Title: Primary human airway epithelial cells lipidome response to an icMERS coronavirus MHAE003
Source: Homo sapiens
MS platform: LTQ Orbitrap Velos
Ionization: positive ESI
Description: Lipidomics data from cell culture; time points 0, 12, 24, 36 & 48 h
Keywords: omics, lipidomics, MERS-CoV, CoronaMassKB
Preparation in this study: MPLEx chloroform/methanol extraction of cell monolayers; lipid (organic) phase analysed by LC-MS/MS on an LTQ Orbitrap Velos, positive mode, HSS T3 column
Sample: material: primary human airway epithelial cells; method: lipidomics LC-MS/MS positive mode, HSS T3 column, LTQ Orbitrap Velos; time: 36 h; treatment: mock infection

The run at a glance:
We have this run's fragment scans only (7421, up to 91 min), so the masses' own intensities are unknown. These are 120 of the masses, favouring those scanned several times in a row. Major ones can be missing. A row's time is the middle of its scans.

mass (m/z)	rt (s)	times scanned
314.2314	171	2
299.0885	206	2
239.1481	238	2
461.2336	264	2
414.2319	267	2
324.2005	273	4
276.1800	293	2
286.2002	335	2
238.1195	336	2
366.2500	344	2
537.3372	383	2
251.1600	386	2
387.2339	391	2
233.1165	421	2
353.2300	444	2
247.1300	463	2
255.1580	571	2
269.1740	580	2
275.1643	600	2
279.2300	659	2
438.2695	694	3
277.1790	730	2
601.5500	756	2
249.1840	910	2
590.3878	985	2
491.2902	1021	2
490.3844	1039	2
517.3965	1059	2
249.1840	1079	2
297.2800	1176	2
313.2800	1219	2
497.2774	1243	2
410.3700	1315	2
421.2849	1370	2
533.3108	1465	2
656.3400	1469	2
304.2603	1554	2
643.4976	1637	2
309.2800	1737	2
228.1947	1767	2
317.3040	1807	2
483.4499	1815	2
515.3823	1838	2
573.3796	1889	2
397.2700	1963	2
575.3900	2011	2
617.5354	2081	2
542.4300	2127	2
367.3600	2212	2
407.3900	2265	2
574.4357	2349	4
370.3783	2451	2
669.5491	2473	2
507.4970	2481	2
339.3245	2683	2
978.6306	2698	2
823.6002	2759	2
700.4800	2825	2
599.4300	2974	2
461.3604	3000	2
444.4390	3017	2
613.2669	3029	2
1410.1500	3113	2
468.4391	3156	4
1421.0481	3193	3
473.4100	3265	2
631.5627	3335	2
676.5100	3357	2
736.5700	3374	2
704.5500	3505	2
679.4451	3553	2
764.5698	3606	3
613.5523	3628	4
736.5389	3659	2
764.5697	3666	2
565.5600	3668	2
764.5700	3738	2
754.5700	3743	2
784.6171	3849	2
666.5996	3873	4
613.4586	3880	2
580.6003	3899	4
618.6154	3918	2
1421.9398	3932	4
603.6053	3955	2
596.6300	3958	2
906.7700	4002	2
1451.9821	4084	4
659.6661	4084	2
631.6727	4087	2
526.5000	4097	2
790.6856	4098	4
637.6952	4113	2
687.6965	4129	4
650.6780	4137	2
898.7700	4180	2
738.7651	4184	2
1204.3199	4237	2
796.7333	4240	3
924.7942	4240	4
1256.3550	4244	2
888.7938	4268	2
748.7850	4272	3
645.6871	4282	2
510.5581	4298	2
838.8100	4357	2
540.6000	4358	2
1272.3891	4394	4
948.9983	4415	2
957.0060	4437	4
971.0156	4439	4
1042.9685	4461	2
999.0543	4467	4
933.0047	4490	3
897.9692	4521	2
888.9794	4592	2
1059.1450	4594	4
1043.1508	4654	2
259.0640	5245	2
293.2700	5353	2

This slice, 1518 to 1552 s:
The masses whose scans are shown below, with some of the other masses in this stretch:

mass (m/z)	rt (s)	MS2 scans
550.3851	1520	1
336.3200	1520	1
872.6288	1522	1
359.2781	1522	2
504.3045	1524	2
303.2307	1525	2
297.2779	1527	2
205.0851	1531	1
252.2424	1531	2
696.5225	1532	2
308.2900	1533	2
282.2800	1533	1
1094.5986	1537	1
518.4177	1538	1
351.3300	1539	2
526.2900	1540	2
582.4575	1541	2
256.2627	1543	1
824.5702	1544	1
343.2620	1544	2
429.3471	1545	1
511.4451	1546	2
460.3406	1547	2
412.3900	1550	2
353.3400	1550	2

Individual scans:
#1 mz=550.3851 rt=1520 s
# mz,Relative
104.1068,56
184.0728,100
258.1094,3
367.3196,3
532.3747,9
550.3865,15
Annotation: Fragments are those of a lysophosphatidylcholine. Mass fits LPC 20:1, C28H56NO7P, as [M+H]+. Double-bond position and branching are not determined.
Peak formulas, by exact mass:
- 104.1068 C5H14NO+
- 184.0728 C5H15NO4P+
- 532.3747 C28H55NO6P+ loss of H2O
- 550.3865 C28H57NO7P+ (precursor)

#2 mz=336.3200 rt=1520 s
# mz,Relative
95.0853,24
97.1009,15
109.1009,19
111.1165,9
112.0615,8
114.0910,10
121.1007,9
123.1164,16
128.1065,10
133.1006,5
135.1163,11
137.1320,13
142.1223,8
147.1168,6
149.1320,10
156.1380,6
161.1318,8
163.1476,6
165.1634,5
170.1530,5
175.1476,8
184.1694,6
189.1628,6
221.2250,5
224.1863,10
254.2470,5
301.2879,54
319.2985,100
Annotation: Fragments with one fitting formula: 135.1163 C10H15+, 133.1006 C10H13+, 123.1164 C9H15+, 121.1007 C9H13+, 111.1165 C8H15+, 109.1009 C8H13+, 97.1009 C7H13+, 95.0853 C7H11+.

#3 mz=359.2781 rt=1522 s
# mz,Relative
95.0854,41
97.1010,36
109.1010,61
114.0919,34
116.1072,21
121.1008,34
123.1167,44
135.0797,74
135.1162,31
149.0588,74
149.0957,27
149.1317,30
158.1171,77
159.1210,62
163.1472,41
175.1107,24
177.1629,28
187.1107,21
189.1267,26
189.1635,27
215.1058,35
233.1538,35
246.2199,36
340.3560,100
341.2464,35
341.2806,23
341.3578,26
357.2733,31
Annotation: Best ion formula, uncertain: C20H39O5+. Another ion of the same compound would help confirm this.
Peak formulas, by exact mass:
- 95.0854 C7H11+
- 97.1010 C7H13+
- 109.1010 C8H13+
- 121.1008 C9H13+
- 123.1167 C9H15+
- 135.0797 C9H11O+
- 135.1162 C10H15+
- 149.0588 C9H9O2+
- 149.0957 C10H13O+
- 149.1317 C11H17+
- 163.1472 C12H19+
- 175.1107 C12H15O+
- 177.1629 C13H21+
- 187.1107 C13H15O+
- 189.1267 C13H17O+
- 189.1635 C14H21+

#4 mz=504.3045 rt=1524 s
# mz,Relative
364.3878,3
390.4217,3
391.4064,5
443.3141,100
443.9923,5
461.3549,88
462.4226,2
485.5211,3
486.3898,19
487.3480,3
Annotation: The ion is C23H48NNaO7P+. This scan alone may not settle the call.

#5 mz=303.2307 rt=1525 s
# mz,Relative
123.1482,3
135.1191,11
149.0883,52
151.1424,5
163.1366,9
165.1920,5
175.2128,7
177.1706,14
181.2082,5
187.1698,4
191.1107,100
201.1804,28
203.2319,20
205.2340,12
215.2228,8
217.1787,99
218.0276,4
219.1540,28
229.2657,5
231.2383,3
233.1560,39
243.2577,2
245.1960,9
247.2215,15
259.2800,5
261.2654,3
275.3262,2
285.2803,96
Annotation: The ion is C20H31O2+. This scan alone may not settle the call. Much of the strong signal is not assigned to this ion.

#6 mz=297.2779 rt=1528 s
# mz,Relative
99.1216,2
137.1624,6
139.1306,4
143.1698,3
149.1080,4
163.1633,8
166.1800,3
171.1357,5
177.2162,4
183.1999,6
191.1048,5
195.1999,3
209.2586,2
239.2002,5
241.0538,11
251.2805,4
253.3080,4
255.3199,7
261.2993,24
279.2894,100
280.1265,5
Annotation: Best ion formula, uncertain: C19H37O2+. Much of the strong signal is not assigned to this ion.

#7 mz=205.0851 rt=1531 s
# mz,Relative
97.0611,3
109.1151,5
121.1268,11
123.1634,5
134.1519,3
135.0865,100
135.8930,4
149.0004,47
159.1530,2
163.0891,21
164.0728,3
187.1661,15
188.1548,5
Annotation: The ion is C12H13O3+. This scan alone may not settle the call. Much of the strong signal is not assigned to this ion.

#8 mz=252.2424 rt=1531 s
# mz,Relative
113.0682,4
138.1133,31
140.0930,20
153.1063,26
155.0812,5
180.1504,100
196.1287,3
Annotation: The ion is C15H30N3+. This scan alone may not settle the call.

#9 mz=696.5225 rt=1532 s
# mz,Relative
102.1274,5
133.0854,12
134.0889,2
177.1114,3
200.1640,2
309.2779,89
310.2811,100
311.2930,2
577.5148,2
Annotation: The ion is C36H74NO11+. Class: Fatty Acyls.
Peak formulas, by exact mass:
- 133.0854 C6H13O3+
- 309.2779 C20H37O2+

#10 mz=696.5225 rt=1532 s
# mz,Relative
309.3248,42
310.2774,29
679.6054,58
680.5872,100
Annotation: The ion is C36H74NO11+. This scan alone may not settle the call. Much of the strong signal is not assigned to this ion.

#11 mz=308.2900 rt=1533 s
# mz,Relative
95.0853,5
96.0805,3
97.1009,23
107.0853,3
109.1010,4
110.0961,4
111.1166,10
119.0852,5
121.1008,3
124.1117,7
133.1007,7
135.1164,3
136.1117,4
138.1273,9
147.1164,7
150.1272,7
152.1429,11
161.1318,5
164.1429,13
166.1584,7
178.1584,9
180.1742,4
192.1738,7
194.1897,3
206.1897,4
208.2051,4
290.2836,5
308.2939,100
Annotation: Fragments with one fitting formula: 107.0853 C8H11+, 97.1009 C7H13+, 96.0805 C6H10N+, 95.0853 C7H11+.

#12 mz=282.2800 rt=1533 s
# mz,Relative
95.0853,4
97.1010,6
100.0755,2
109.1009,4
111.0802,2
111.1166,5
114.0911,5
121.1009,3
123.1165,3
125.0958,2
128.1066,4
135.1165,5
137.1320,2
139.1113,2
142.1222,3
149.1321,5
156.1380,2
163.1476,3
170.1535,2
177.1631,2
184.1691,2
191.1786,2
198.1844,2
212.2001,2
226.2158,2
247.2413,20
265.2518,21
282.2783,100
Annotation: Lipid FA 18:1 amide (C18H35NO, [M+H]+), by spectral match. (fatty acid amide).
Peak formulas, by exact mass:
- 95.0853 C7H11+ loss of C11H25NO
- 97.1010 C7H13+ loss of C11H23NO
- 100.0755 C5H10NO+ loss of C13H26
- 109.1009 C8H13+ loss of C10H23NO
- 111.0802 C7H11O+ loss of C11H25N
- 111.1166 C8H15+ loss of C10H21NO
- 114.0911 C6H12NO+ loss of C12H24
- 121.1009 C9H13+
- 123.1165 C9H15+ loss of C9H21NO
- 125.0958 C8H13O+ loss of C10H23N
- 128.1066 C7H14NO+ loss of C11H22
- 135.1165 C10H15+
- 137.1320 C10H17+ loss of C8H19NO
- 139.1113 C9H15O+ loss of C9H21N
- 142.1222 C8H16NO+ loss of C10H20
- 149.1321 C11H17+
- 156.1380 C9H18NO+ loss of C9H18
- 170.1535 C10H20NO+ loss of C8H16
- 184.1691 C11H22NO+ loss of C7H14
- 198.1844 C12H24NO+ loss of C6H12
- 212.2001 C13H26NO+ loss of C5H10
- 226.2158 C14H28NO+ loss of C4H8
- 247.2413 C18H31+ loss of H2O + NH3
- 265.2518 C18H33O+ loss of NH3
- 282.2783 C18H36NO+ (precursor)

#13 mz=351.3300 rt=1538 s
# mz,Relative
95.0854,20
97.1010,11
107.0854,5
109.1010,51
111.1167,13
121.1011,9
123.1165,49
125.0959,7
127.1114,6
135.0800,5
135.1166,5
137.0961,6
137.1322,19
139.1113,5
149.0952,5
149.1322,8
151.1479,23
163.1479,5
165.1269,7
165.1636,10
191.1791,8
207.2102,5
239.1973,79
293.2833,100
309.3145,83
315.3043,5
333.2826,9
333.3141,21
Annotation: Fragments with one fitting formula: 151.1479 C11H19+, 149.1322 C11H17+, 137.1322 C10H17+, 123.1165 C9H15+, 121.1011 C9H13+, 111.1167 C8H15+, 109.1010 C8H13+, 97.1010 C7H13+, 95.0854 C7H11+.

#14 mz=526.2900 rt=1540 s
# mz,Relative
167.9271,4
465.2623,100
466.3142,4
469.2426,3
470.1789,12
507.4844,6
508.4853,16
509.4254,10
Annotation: Best ion formula, uncertain: C30H36N7O2+.

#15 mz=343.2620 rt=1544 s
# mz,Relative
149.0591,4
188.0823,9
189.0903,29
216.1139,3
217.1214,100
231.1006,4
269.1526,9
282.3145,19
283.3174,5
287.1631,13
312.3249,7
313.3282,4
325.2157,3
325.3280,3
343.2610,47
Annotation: Tentative formulas, best first: C23H35O2+ 0.81. If C23H35O2+: peaks explained: 217.1214 C14H17O2+, 189.0903 C12H13O2+.

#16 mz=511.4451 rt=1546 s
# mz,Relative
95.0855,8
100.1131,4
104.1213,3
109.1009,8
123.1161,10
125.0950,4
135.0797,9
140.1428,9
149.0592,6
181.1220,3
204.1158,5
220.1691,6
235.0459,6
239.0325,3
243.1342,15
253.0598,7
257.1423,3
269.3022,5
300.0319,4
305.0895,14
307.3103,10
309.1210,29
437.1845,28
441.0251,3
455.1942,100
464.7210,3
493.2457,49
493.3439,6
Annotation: Fragments with one fitting formula: 140.1428 C9H18N+, 123.1161 C9H15+, 109.1009 C8H13+, 95.0855 C7H11+.

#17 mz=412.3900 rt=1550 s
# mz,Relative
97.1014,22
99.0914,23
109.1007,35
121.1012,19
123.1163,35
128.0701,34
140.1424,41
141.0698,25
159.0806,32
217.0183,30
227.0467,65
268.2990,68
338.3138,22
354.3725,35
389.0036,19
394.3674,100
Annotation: Fragments with one fitting formula: 141.0698 C11H9+, 140.1424 C9H18N+, 123.1163 C9H15+, 121.1012 C9H13+, 109.1007 C8H13+, 99.0914 C5H11N2+, 97.1014 C7H13+.

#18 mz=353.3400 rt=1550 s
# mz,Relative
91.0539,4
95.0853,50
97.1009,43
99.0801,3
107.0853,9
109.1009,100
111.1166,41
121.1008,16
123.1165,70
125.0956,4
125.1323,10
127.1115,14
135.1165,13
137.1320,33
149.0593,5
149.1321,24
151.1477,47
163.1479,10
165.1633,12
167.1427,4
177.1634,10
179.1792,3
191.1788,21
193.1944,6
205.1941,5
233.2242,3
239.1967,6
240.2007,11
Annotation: Likely formula C23H44O2 ([M+H]+, ion C23H45O2+).
Peak formulas, by exact mass:
- 95.0853 C7H11+
- 97.1009 C7H13+
- 107.0853 C8H11+
- 109.1009 C8H13+
- 111.1166 C8H15+
- 121.1008 C9H13+
- 123.1165 C9H15+
- 125.0956 C8H13O+
- 125.1323 C9H17+
- 127.1115 C8H15O+
- 135.1165 C10H15+
- 137.1320 C10H17+
- 149.1321 C11H17+
- 151.1477 C11H19+
- 163.1479 C12H19+
- 165.1633 C12H21+ loss of C11H24O2
- 177.1634 C13H21+
- 191.1788 C14H23+
- 193.1944 C14H25+ loss of C9H20O2

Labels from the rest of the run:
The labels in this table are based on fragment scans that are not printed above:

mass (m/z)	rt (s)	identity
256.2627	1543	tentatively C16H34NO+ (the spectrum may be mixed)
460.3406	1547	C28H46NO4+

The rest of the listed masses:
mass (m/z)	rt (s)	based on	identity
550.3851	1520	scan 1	LPC 20:1, C28H56NO7P [M+H]+
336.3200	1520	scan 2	not assigned
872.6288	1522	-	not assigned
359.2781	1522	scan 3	tentatively C20H39O5+
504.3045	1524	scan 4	probably C23H48NNaO7P+
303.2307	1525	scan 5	probably C20H31O2+ (the spectrum may be mixed)
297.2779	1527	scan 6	tentatively C19H37O2+ (the spectrum may be mixed)
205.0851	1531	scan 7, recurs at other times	probably C12H13O3+ (the spectrum may be mixed) (perhaps background, or a peak's tail)
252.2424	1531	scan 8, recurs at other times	probably C15H30N3+ (perhaps background, or a peak's tail)
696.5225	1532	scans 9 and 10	C36H74NO11+
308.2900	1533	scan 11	not assigned
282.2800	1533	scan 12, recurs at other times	putatively FA 18:1 amide, C18H35NO [M+H]+, usually a lab contaminant (perhaps background, or a peak's tail)
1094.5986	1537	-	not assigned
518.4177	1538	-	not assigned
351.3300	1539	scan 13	not assigned
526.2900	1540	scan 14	tentatively C30H36N7O2+
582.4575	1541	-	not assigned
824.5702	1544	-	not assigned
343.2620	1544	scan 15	not assigned
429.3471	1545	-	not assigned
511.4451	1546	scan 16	not assigned
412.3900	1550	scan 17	not assigned
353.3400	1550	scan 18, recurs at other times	probably C23H44O2 [M+H]+ (perhaps background, or a peak's tail)